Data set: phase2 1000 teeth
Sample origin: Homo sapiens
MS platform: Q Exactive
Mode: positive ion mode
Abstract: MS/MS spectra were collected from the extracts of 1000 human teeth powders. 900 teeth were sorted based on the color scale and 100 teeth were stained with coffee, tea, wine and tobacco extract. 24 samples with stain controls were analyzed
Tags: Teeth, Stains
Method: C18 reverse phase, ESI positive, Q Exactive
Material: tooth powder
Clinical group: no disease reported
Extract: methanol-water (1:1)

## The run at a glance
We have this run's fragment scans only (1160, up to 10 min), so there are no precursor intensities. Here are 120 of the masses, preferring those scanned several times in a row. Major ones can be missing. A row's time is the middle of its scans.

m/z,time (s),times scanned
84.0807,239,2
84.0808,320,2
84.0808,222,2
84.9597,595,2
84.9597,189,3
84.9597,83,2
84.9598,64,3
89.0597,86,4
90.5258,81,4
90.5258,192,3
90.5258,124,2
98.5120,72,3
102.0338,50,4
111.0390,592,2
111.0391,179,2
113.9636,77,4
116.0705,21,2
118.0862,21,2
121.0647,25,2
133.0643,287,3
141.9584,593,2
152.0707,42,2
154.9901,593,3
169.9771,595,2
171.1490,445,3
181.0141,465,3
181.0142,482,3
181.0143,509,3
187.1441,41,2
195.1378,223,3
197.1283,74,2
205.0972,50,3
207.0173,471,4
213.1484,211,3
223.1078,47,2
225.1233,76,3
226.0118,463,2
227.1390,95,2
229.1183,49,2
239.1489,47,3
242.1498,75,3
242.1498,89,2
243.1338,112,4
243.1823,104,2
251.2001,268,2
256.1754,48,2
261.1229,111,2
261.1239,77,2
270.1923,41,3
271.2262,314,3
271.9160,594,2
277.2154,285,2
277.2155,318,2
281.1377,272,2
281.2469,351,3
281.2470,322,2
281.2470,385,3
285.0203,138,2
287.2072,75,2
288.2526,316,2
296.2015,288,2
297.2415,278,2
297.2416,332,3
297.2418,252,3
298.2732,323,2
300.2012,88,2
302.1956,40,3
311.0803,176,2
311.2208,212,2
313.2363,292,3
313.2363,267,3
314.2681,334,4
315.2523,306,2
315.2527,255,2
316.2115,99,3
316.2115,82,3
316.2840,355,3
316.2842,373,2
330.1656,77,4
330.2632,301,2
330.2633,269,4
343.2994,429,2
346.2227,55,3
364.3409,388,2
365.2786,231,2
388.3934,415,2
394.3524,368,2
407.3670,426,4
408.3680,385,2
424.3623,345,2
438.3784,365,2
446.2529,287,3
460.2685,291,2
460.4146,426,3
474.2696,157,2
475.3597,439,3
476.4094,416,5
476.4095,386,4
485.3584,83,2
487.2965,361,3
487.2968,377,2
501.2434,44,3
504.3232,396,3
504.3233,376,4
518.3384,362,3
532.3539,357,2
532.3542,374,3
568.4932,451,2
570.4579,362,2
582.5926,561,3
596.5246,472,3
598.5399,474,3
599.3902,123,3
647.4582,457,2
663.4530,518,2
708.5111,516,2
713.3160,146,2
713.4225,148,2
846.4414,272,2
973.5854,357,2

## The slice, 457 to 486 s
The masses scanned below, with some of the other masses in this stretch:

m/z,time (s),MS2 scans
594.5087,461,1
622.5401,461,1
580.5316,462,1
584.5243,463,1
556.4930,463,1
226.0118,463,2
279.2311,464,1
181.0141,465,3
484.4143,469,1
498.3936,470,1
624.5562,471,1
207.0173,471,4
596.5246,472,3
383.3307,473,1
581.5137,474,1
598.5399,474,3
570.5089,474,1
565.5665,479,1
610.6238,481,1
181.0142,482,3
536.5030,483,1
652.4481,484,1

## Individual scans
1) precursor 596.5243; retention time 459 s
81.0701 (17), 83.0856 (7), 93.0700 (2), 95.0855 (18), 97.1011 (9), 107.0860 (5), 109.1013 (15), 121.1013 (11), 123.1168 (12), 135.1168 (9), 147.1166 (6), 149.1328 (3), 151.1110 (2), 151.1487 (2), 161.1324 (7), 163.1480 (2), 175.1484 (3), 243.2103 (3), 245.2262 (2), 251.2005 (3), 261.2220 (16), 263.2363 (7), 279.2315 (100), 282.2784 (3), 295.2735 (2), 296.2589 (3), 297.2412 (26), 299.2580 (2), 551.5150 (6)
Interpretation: C36H70NO5+; most likely C36H66O5 as [M+NH4]+. No structure assigned. Confidence 0.91. Likely class: Fatty Acyls.
Ranked candidates for C36H66O5 [M+NH4]+: 0.08 CCCCCCC(O)CC=CCCCCCCCC(=O)OC(CC=CCCCCCCCC(=O)O)CCCCCC | 0.03 CCCCCCC(O)CC=CCCCCCCCC(=O)OC(=O)CCCCCCCC=CCC(O)CCCCCC | 0.89 other
Peaks: 81.0701 = C6H9+ | 83.0856 = C6H11+ | 95.0855 = C7H11+ | 97.1011 = C7H13+ | 107.0860 = C8H11+ | 109.1013 = C8H13+ | 121.1013 = C9H13+ | 123.1168 = C9H15+ | 135.1168 = C10H15+ | 147.1166 = C11H15+ | 161.1324 = C12H17+ | 261.2220 = C18H29O+ | 263.2363 = C18H31O+ | 279.2315 = C18H31O2+ | 297.2412 = C18H33O3+

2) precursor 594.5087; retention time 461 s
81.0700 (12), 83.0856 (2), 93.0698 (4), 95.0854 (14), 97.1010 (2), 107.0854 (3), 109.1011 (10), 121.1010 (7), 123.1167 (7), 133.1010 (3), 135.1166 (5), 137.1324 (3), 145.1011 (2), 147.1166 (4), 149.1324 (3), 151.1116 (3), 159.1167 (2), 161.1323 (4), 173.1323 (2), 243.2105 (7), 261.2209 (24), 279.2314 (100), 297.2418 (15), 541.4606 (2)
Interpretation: Best ion formula, uncertain: C36H68NO5+. Confidence 0.51.
Peaks: 81.0700 = C6H9+ | 95.0854 = C7H11+ | 109.1011 = C8H13+ | 121.1010 = C9H13+ | 123.1167 = C9H15+ | 135.1166 = C10H15+ | 147.1166 = C11H15+ | 243.2105 = C18H27+ | 261.2209 = C18H29O+ | 279.2314 = C18H31O2+ | 297.2418 = C18H33O3+

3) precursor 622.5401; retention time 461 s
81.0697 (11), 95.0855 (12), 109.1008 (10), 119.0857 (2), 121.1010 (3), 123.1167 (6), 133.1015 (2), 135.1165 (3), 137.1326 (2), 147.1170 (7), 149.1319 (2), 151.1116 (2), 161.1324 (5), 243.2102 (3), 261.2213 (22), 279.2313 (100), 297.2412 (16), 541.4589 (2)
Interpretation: Best formula C38H68O5 as [M+NH4]+; not identified further.
Peaks: 81.0697 = C6H9+ | 95.0855 = C7H11+ | 109.1008 = C8H13+ | 123.1167 = C9H15+ | 147.1170 = C11H15+ | 161.1324 = C12H17+ | 261.2213 = C18H29O+ | 279.2313 = C18H31O2+ | 297.2412 = C18H33O3+

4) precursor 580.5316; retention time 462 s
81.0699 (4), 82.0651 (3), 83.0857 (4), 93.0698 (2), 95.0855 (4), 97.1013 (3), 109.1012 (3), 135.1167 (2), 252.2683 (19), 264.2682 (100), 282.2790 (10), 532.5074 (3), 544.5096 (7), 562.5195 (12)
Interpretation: C36H70NO4+; most likely C36H69NO4 as [M+H]+. No structure assigned. Confidence 0.97. Likely class: Fatty Acyls.
Peaks: 95.0855 = C7H11+ | 252.2683 = C17H34N+ | 264.2682 = C18H34N+ | 282.2790 = C18H36NO+ | 544.5096 = C36H66NO2+ (loss of 2 H2O) | 562.5195 = C36H68NO3+ (loss of H2O)

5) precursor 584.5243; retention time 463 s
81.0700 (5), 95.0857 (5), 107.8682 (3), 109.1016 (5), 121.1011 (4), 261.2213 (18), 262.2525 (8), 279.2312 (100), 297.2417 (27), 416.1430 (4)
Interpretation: Ion formula C35H70NO5+; adduct and structure open. Confidence 0.95.
Peaks: 81.0700 = C6H9+ | 95.0857 = C7H11+ | 109.1016 = C8H13+ | 261.2213 = C18H29O+ | 262.2525 = C18H32N+ | 279.2312 = C18H31O2+ | 297.2417 = C18H33O3+

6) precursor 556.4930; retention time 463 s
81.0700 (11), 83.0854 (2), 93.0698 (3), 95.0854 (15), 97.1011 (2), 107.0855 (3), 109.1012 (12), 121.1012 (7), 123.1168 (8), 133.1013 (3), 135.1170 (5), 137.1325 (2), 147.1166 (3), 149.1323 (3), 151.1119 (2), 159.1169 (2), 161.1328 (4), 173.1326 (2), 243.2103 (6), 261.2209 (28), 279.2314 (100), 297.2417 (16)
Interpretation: C33H66NO5+; most likely C33H62O5 as [M+NH4]+. No structure assigned. Confidence 0.77.
Peaks: 81.0700 = C6H9+ | 95.0854 = C7H11+ | 109.1012 = C8H13+ | 121.1012 = C9H13+ | 123.1168 = C9H15+ | 135.1170 = C10H15+ | 161.1328 = C12H17+ | 243.2103 = C18H27+ | 261.2209 = C18H29O+ | 279.2314 = C18H31O2+ | 297.2417 = C18H33O3+

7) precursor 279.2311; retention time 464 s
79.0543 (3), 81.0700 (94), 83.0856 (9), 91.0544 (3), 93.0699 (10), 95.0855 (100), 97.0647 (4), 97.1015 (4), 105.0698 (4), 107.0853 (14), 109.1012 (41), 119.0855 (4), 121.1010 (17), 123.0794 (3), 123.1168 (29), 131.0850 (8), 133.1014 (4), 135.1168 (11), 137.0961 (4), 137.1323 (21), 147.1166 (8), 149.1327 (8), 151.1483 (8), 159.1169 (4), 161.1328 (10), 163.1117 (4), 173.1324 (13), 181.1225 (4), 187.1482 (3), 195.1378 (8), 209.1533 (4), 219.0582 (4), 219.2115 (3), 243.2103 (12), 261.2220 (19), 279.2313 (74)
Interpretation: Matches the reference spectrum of FA 18:3: C18H30O2, ion [M+H]+. Belongs to fatty acid.
Peaks: 79.0543 = C6H7+ | 81.0700 = C6H9+ | 83.0856 = C6H11+ | 91.0544 = C7H7+ | 93.0699 = C7H9+ | 95.0855 = C7H11+ | 97.0647 = C6H9O+ | 97.1015 = C7H13+ | 105.0698 = C8H9+ | 107.0853 = C8H11+ | 109.1012 = C8H13+ | 119.0855 = C9H11+ | 121.1010 = C9H13+ | 123.0794 = C8H11O+ | 123.1168 = C9H15+ | 131.0850 = C10H11+ | 133.1014 = C10H13+ | 135.1168 = C10H15+ | 137.0961 = C9H13O+ | 137.1323 = C10H17+ | 147.1166 = C11H15+ | 149.1327 = C11H17+ | 151.1483 = C11H19+ | 161.1328 = C12H17+ | 163.1117 = C11H15O+ | 181.1225 = C11H17O2+ (loss of C7H14) | 195.1378 = C12H19O2+ (loss of C6H12) | 209.1533 = C13H21O2+ (loss of C5H10) | 243.2103 = C18H27+ (loss of 2 H2O) | 261.2220 = C18H29O+ (loss of H2O) | 279.2313 = precursor

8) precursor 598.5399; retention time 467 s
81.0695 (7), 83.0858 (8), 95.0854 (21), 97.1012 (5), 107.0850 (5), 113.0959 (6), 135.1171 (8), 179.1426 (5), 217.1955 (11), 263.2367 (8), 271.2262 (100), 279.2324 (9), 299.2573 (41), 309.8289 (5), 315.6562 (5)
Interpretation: C36H72NO5+; most likely C36H68O5 as [M+NH4]+. No structure assigned. Confidence 0.99. Likely class: Glycerolipids.
Peaks: 81.0695 = C6H9+ | 83.0858 = C6H11+ | 95.0854 = C7H11+ | 97.1012 = C7H13+ | 107.0850 = C8H11+ | 113.0959 = C7H13O+ | 135.1171 = C10H15+ | 179.1426 = C12H19O+ | 217.1955 = C16H25+ | 263.2367 = C18H31O+ | 271.2262 = C16H31O3+ | 279.2324 = C18H31O2+ | 299.2573 = C18H35O3+

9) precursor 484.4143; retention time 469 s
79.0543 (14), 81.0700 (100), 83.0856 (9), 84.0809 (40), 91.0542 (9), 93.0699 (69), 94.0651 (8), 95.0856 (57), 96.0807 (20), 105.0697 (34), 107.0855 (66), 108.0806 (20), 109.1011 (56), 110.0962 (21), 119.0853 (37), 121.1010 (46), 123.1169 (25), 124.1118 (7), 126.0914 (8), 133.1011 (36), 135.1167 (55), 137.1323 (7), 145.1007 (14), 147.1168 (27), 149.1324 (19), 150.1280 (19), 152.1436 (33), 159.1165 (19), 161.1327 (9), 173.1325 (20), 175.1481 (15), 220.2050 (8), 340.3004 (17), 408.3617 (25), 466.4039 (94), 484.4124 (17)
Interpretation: Ion formula C32H54NO2+; adduct and structure open. Confidence 1.00.
Peaks: 79.0543 = C6H7+ | 81.0700 = C6H9+ | 83.0856 = C6H11+ | 84.0809 = C5H10N+ | 91.0542 = C7H7+ | 93.0699 = C7H9+ | 94.0651 = C6H8N+ | 95.0856 = C7H11+ | 96.0807 = C6H10N+ | 105.0697 = C8H9+ | 107.0855 = C8H11+ | 108.0806 = C7H10N+ | 109.1011 = C8H13+ | 110.0962 = C7H12N+ | 119.0853 = C9H11+ | 121.1010 = C9H13+ | 123.1169 = C9H15+ | 124.1118 = C8H14N+ | 126.0914 = C7H12NO+ | 133.1011 = C10H13+ | 135.1167 = C10H15+ | 137.1323 = C10H17+ | 145.1007 = C11H13+ | 147.1168 = C11H15+ | 149.1324 = C11H17+ | 150.1280 = C10H16N+ | 152.1436 = C10H18N+ | 159.1165 = C12H15+ | 161.1327 = C12H17+ | 173.1325 = C13H17+ | 175.1481 = C13H19+ | 220.2050 = C15H26N+ | 340.3004 = C24H38N+ | 408.3617 = C29H46N+ (loss of C3H8O2) | 466.4039 = C32H52NO+ (loss of H2O) | 484.4124 = precursor

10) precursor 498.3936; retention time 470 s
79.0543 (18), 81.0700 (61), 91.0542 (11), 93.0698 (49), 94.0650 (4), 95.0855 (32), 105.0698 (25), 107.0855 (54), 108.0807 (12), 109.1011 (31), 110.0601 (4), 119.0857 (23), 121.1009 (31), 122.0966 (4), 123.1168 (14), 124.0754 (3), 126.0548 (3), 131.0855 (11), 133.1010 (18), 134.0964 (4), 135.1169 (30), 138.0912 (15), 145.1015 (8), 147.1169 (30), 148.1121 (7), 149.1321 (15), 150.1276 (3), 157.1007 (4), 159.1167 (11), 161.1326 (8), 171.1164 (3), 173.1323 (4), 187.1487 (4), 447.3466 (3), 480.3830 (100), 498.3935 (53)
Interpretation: Level 3: related to the [M+H-2H2O]+ ion of Protopanaxatriol, CC(C)=CCCC(C)(O)C1CCC2(C)C1C(O)CC1C3(C)CCC(O)C(C)(C)C3C(O)CC12C, with +C2H3NO (+57.0215 Da). That gives C32H52NO3+. Treat the relationship as a lead only.
Peaks: 79.0543 = C6H7+ | 81.0700 = C6H9+ | 91.0542 = C7H7+ | 93.0698 = C7H9+ | 95.0855 = C7H11+ | 105.0698 = C8H9+ | 107.0855 = C8H11+ | 109.1011 = C8H13+ | 119.0857 = C9H11+ | 121.1009 = C9H13+ | 123.1168 = C9H15+ | 124.0754 = C7H10NO+ | 131.0855 = C10H11+ | 133.1010 = C10H13+ | 135.1169 = C10H15+ | 138.0912 = C8H12NO+ | 145.1015 = C11H13+ | 147.1169 = C11H15+ | 149.1321 = C11H17+ | 159.1167 = C12H15+ | 161.1326 = C12H17+ | 171.1164 = C13H15+ | 173.1323 = C13H17+ | 187.1487 = C14H19+ | 480.3830 = C32H50NO2+ (loss of H2O) | 498.3935 = precursor

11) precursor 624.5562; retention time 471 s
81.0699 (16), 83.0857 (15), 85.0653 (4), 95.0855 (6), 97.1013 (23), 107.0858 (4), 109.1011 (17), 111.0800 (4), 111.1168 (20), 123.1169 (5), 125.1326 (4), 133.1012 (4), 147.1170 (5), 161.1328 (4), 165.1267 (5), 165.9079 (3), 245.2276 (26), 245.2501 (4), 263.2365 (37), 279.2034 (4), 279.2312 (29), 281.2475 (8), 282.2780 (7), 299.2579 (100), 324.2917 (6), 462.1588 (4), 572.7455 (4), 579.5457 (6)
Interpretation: Best ion formula, uncertain: C38H74NO5+. A better scan would help confirm this. Confidence 0.71.
Peaks: 81.0699 = C6H9+ | 83.0857 = C6H11+ | 85.0653 = C5H9O+ | 95.0855 = C7H11+ | 97.1013 = C7H13+ | 107.0858 = C8H11+ | 109.1011 = C8H13+ | 111.1168 = C8H15+ | 123.1169 = C9H15+ | 125.1326 = C9H17+ | 147.1170 = C11H15+ | 161.1328 = C12H17+ | 165.1267 = C11H17O+ | 263.2365 = C18H31O+ | 279.2312 = C18H31O2+ | 281.2475 = C18H33O2+ | 282.2780 = C18H36NO+ | 299.2579 = C18H35O3+

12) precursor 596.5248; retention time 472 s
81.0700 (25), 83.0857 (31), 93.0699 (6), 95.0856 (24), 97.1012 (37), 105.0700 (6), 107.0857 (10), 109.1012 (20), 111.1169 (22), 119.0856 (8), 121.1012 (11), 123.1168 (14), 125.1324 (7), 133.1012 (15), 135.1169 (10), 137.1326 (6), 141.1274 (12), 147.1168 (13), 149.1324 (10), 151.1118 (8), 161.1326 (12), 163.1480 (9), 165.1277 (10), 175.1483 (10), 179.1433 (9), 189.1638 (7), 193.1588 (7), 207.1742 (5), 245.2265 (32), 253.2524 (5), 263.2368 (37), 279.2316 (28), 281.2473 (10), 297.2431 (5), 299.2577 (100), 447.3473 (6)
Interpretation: C36H70NO5+; most likely C36H66O5 as [M+NH4]+. No structure assigned. Confidence 0.74.
Peaks: 81.0700 = C6H9+ | 83.0857 = C6H11+ | 93.0699 = C7H9+ | 95.0856 = C7H11+ | 97.1012 = C7H13+ | 105.0700 = C8H9+ | 107.0857 = C8H11+ | 109.1012 = C8H13+ | 111.1169 = C8H15+ | 119.0856 = C9H11+ | 121.1012 = C9H13+ | 123.1168 = C9H15+ | 125.1324 = C9H17+ | 133.1012 = C10H13+ | 135.1169 = C10H15+ | 137.1326 = C10H17+ | 141.1274 = C9H17O+ | 147.1168 = C11H15+ | 149.1324 = C11H17+ | 151.1118 = C10H15O+ | 161.1326 = C12H17+ | 163.1480 = C12H19+ | 165.1277 = C11H17O+ | 175.1483 = C13H19+ | 179.1433 = C12H19O+ | 189.1638 = C14H21+ | 193.1588 = C13H21O+ | 207.1742 = C14H23O+ | 245.2265 = C18H29+ | 253.2524 = C17H33O+ | 263.2368 = C18H31O+ | 279.2316 = C18H31O2+ | 281.2473 = C18H33O2+ | 297.2431 = C18H33O3+ | 299.2577 = C18H35O3+

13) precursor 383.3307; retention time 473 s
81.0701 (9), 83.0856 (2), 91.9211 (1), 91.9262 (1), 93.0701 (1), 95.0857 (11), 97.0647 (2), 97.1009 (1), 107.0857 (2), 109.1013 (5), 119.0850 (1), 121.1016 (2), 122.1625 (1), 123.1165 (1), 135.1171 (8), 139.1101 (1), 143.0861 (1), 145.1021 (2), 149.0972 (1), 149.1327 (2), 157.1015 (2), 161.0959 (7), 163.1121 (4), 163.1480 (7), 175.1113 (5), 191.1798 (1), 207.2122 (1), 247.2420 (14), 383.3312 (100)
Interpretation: C27H43O+; most likely C27H42O as [M+H]+. No structure assigned. Confidence 0.79. Likely class: Steroids and steroid derivatives.
Ranked candidates for C27H42O [M+H]+: 0.20 3,5-cholestadien-7-one, CC(C)CCCC(C)C1CCC2C3C(=O)C=C4C=CCCC4(C)C3CCC12C | 0.18 CC(C)CCCC(C)C1CCC2C3=CC=C4CC(=O)CCC4(C)C3CCC21C | 0.62 other
Peaks: 81.0701 = C6H9+ | 83.0856 = C6H11+ | 93.0701 = C7H9+ | 95.0857 = C7H11+ | 97.0647 = C6H9O+ | 97.1009 = C7H13+ | 107.0857 = C8H11+ | 109.1013 = C8H13+ | 119.0850 = C9H11+ | 121.1016 = C9H13+ | 123.1165 = C9H15+ | 135.1171 = C10H15+ | 143.0861 = C11H11+ | 149.1327 = C11H17+ | 157.1015 = C12H13+ | 161.0959 = C11H13O+ | 163.1121 = C11H15O+ | 163.1480 = C12H19+ | 175.1113 = C12H15O+ | 191.1798 = C14H23+ | 247.2420 = C18H31+ | 383.3312 = precursor

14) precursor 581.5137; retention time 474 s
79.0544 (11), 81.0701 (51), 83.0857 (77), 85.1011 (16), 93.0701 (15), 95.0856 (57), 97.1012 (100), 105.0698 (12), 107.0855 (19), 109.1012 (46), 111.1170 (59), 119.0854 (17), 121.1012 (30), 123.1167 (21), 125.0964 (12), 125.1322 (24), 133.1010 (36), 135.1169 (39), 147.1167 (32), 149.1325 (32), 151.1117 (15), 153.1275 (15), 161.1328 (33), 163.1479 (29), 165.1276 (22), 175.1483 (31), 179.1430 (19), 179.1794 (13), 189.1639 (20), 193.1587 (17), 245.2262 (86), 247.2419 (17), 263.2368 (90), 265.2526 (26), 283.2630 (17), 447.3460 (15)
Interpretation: Best ion formula, uncertain: C36H69O5+. Confidence 0.72.
Peaks: 79.0544 = C6H7+ | 81.0701 = C6H9+ | 83.0857 = C6H11+ | 85.1011 = C6H13+ | 93.0701 = C7H9+ | 95.0856 = C7H11+ | 97.1012 = C7H13+ | 105.0698 = C8H9+ | 107.0855 = C8H11+ | 109.1012 = C8H13+ | 111.1170 = C8H15+ | 119.0854 = C9H11+ | 121.1012 = C9H13+ | 123.1167 = C9H15+ | 125.0964 = C8H13O+ | 125.1322 = C9H17+ | 133.1010 = C10H13+ | 135.1169 = C10H15+ | 147.1167 = C11H15+ | 149.1325 = C11H17+ | 151.1117 = C10H15O+ | 153.1275 = C10H17O+ | 161.1328 = C12H17+ | 163.1479 = C12H19+ | 165.1276 = C11H17O+ | 175.1483 = C13H19+ | 179.1430 = C12H19O+ | 179.1794 = C13H23+ | 189.1639 = C14H21+ | 193.1587 = C13H21O+ | 245.2262 = C18H29+ | 247.2419 = C18H31+ | 263.2368 = C18H31O+ | 265.2526 = C18H33O+ | 283.2630 = C18H35O2+

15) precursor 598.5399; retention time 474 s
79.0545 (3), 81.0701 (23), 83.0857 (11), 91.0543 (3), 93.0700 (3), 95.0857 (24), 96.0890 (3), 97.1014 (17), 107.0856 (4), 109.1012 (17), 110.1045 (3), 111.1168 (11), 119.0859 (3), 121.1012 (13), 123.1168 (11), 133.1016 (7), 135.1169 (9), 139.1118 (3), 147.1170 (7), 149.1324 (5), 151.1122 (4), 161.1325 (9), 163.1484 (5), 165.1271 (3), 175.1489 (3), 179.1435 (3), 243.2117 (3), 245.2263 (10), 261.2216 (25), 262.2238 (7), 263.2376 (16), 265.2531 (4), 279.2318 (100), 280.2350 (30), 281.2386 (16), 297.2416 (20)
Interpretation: C36H72NO5+; most likely C36H68O5 as [M+NH4]+. No structure assigned. Confidence 0.85. Likely class: Glycerolipids. A better scan would help confirm this.
Peaks: 81.0701 = C6H9+ | 83.0857 = C6H11+ | 95.0857 = C7H11+ | 97.1014 = C7H13+ | 109.1012 = C8H13+ | 111.1168 = C8H15+ | 121.1012 = C9H13+ | 123.1168 = C9H15+ | 133.1016 = C10H13+ | 135.1169 = C10H15+ | 147.1170 = C11H15+ | 149.1324 = C11H17+ | 161.1325 = C12H17+ | 163.1484 = C12H19+ | 245.2263 = C18H29+ | 261.2216 = C18H29O+ | 263.2376 = C18H31O+ | 279.2318 = C18H31O2+ | 297.2416 = C18H33O3+

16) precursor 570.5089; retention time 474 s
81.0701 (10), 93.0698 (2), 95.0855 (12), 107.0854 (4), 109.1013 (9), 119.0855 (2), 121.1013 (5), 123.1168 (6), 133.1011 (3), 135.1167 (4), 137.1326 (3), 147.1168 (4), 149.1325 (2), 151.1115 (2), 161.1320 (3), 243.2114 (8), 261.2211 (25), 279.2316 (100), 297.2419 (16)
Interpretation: C34H68NO5+; most likely C34H64O5 as [M+NH4]+. No structure assigned. Confidence 0.95. Likely class: Fatty Acyls.
Peaks: 81.0701 = C6H9+ | 95.0855 = C7H11+ | 109.1013 = C8H13+ | 121.1013 = C9H13+ | 123.1168 = C9H15+ | 135.1167 = C10H15+ | 147.1168 = C11H15+ | 243.2114 = C18H27+ | 261.2211 = C18H29O+ | 279.2316 = C18H31O2+ | 297.2419 = C18H33O3+

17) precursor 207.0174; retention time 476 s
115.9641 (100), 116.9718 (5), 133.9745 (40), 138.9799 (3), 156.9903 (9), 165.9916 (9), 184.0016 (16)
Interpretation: Reads as inorganic or metal-containing ion. A better scan would help confirm this. Confidence 0.78.

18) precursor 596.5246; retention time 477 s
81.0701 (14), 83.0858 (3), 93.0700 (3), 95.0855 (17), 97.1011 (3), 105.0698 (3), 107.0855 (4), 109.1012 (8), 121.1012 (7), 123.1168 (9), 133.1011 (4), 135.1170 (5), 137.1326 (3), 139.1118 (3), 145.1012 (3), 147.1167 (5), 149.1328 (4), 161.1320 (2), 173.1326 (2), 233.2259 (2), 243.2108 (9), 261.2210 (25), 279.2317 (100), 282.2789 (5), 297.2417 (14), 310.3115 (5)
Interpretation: C36H70NO5+; most likely C36H66O5 as [M+NH4]+. No structure assigned. Confidence 0.92. Likely class: Fatty Acyls.
Ranked candidates for C36H66O5 [M+NH4]+: 0.08 CCCCCCC(O)CC=CCCCCCCCC(=O)OC(CC=CCCCCCCCC(=O)O)CCCCCC | 0.03 CCCCCCC(O)CC=CCCCCCCCC(=O)OC(=O)CCCCCCCC=CCC(O)CCCCCC | 0.89 other
Peaks: 81.0701 = C6H9+ | 95.0855 = C7H11+ | 109.1012 = C8H13+ | 121.1012 = C9H13+ | 123.1168 = C9H15+ | 135.1170 = C10H15+ | 147.1167 = C11H15+ | 243.2108 = C18H27+ | 261.2210 = C18H29O+ | 279.2317 = C18H31O2+ | 282.2789 = C18H36NO+ | 297.2417 = C18H33O3+ | 310.3115 = C20H40NO+

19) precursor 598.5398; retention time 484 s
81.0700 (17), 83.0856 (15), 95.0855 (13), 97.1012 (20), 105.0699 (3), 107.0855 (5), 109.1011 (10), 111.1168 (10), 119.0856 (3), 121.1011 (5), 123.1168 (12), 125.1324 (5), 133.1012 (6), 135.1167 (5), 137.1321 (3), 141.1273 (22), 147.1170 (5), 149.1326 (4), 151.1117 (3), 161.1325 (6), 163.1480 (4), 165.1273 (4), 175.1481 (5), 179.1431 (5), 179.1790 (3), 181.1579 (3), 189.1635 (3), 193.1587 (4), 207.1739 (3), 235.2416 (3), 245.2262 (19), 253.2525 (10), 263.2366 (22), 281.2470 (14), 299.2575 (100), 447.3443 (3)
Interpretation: C36H72NO5+; most likely C36H68O5 as [M+NH4]+. No structure assigned. Confidence 0.89.
Peaks: 81.0700 = C6H9+ | 83.0856 = C6H11+ | 95.0855 = C7H11+ | 97.1012 = C7H13+ | 107.0855 = C8H11+ | 109.1011 = C8H13+ | 111.1168 = C8H15+ | 121.1011 = C9H13+ | 123.1168 = C9H15+ | 125.1324 = C9H17+ | 133.1012 = C10H13+ | 135.1167 = C10H15+ | 141.1273 = C9H17O+ | 147.1170 = C11H15+ | 149.1326 = C11H17+ | 161.1325 = C12H17+ | 163.1480 = C12H19+ | 165.1273 = C11H17O+ | 175.1481 = C13H19+ | 179.1431 = C12H19O+ | 245.2262 = C18H29+ | 253.2525 = C17H33O+ | 263.2366 = C18H31O+ | 281.2470 = C18H33O2+ | 299.2575 = C18H35O3+

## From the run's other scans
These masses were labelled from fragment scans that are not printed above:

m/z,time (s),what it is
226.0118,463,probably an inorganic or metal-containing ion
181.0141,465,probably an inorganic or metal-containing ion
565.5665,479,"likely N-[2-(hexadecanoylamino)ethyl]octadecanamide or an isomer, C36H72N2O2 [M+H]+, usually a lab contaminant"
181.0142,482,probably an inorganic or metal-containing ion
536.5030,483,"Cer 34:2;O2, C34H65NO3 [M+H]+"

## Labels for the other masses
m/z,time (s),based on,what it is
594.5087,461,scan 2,tentatively C36H68NO5+
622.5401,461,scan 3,probably C38H68O5 [M+NH4]+
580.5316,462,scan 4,probably C36H69NO4 [M+H]+
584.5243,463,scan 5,C35H70NO5+
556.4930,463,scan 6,probably C33H62O5 [M+NH4]+
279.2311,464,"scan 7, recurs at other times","putatively FA 18:3, C18H30O2 [M+H]+ (perhaps background, or a peak's tail)"
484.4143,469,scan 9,C32H54NO2+
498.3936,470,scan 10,C32H52NO3+
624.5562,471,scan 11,tentatively C38H74NO5+
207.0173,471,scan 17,probably an inorganic or metal-containing ion
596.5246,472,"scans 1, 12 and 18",probably C36H66O5 [M+NH4]+
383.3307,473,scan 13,probably C27H42O [M+H]+
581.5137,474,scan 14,tentatively C36H69O5+
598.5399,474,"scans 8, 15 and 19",probably C36H68O5 [M+NH4]+
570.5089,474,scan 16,probably C34H64O5 [M+NH4]+
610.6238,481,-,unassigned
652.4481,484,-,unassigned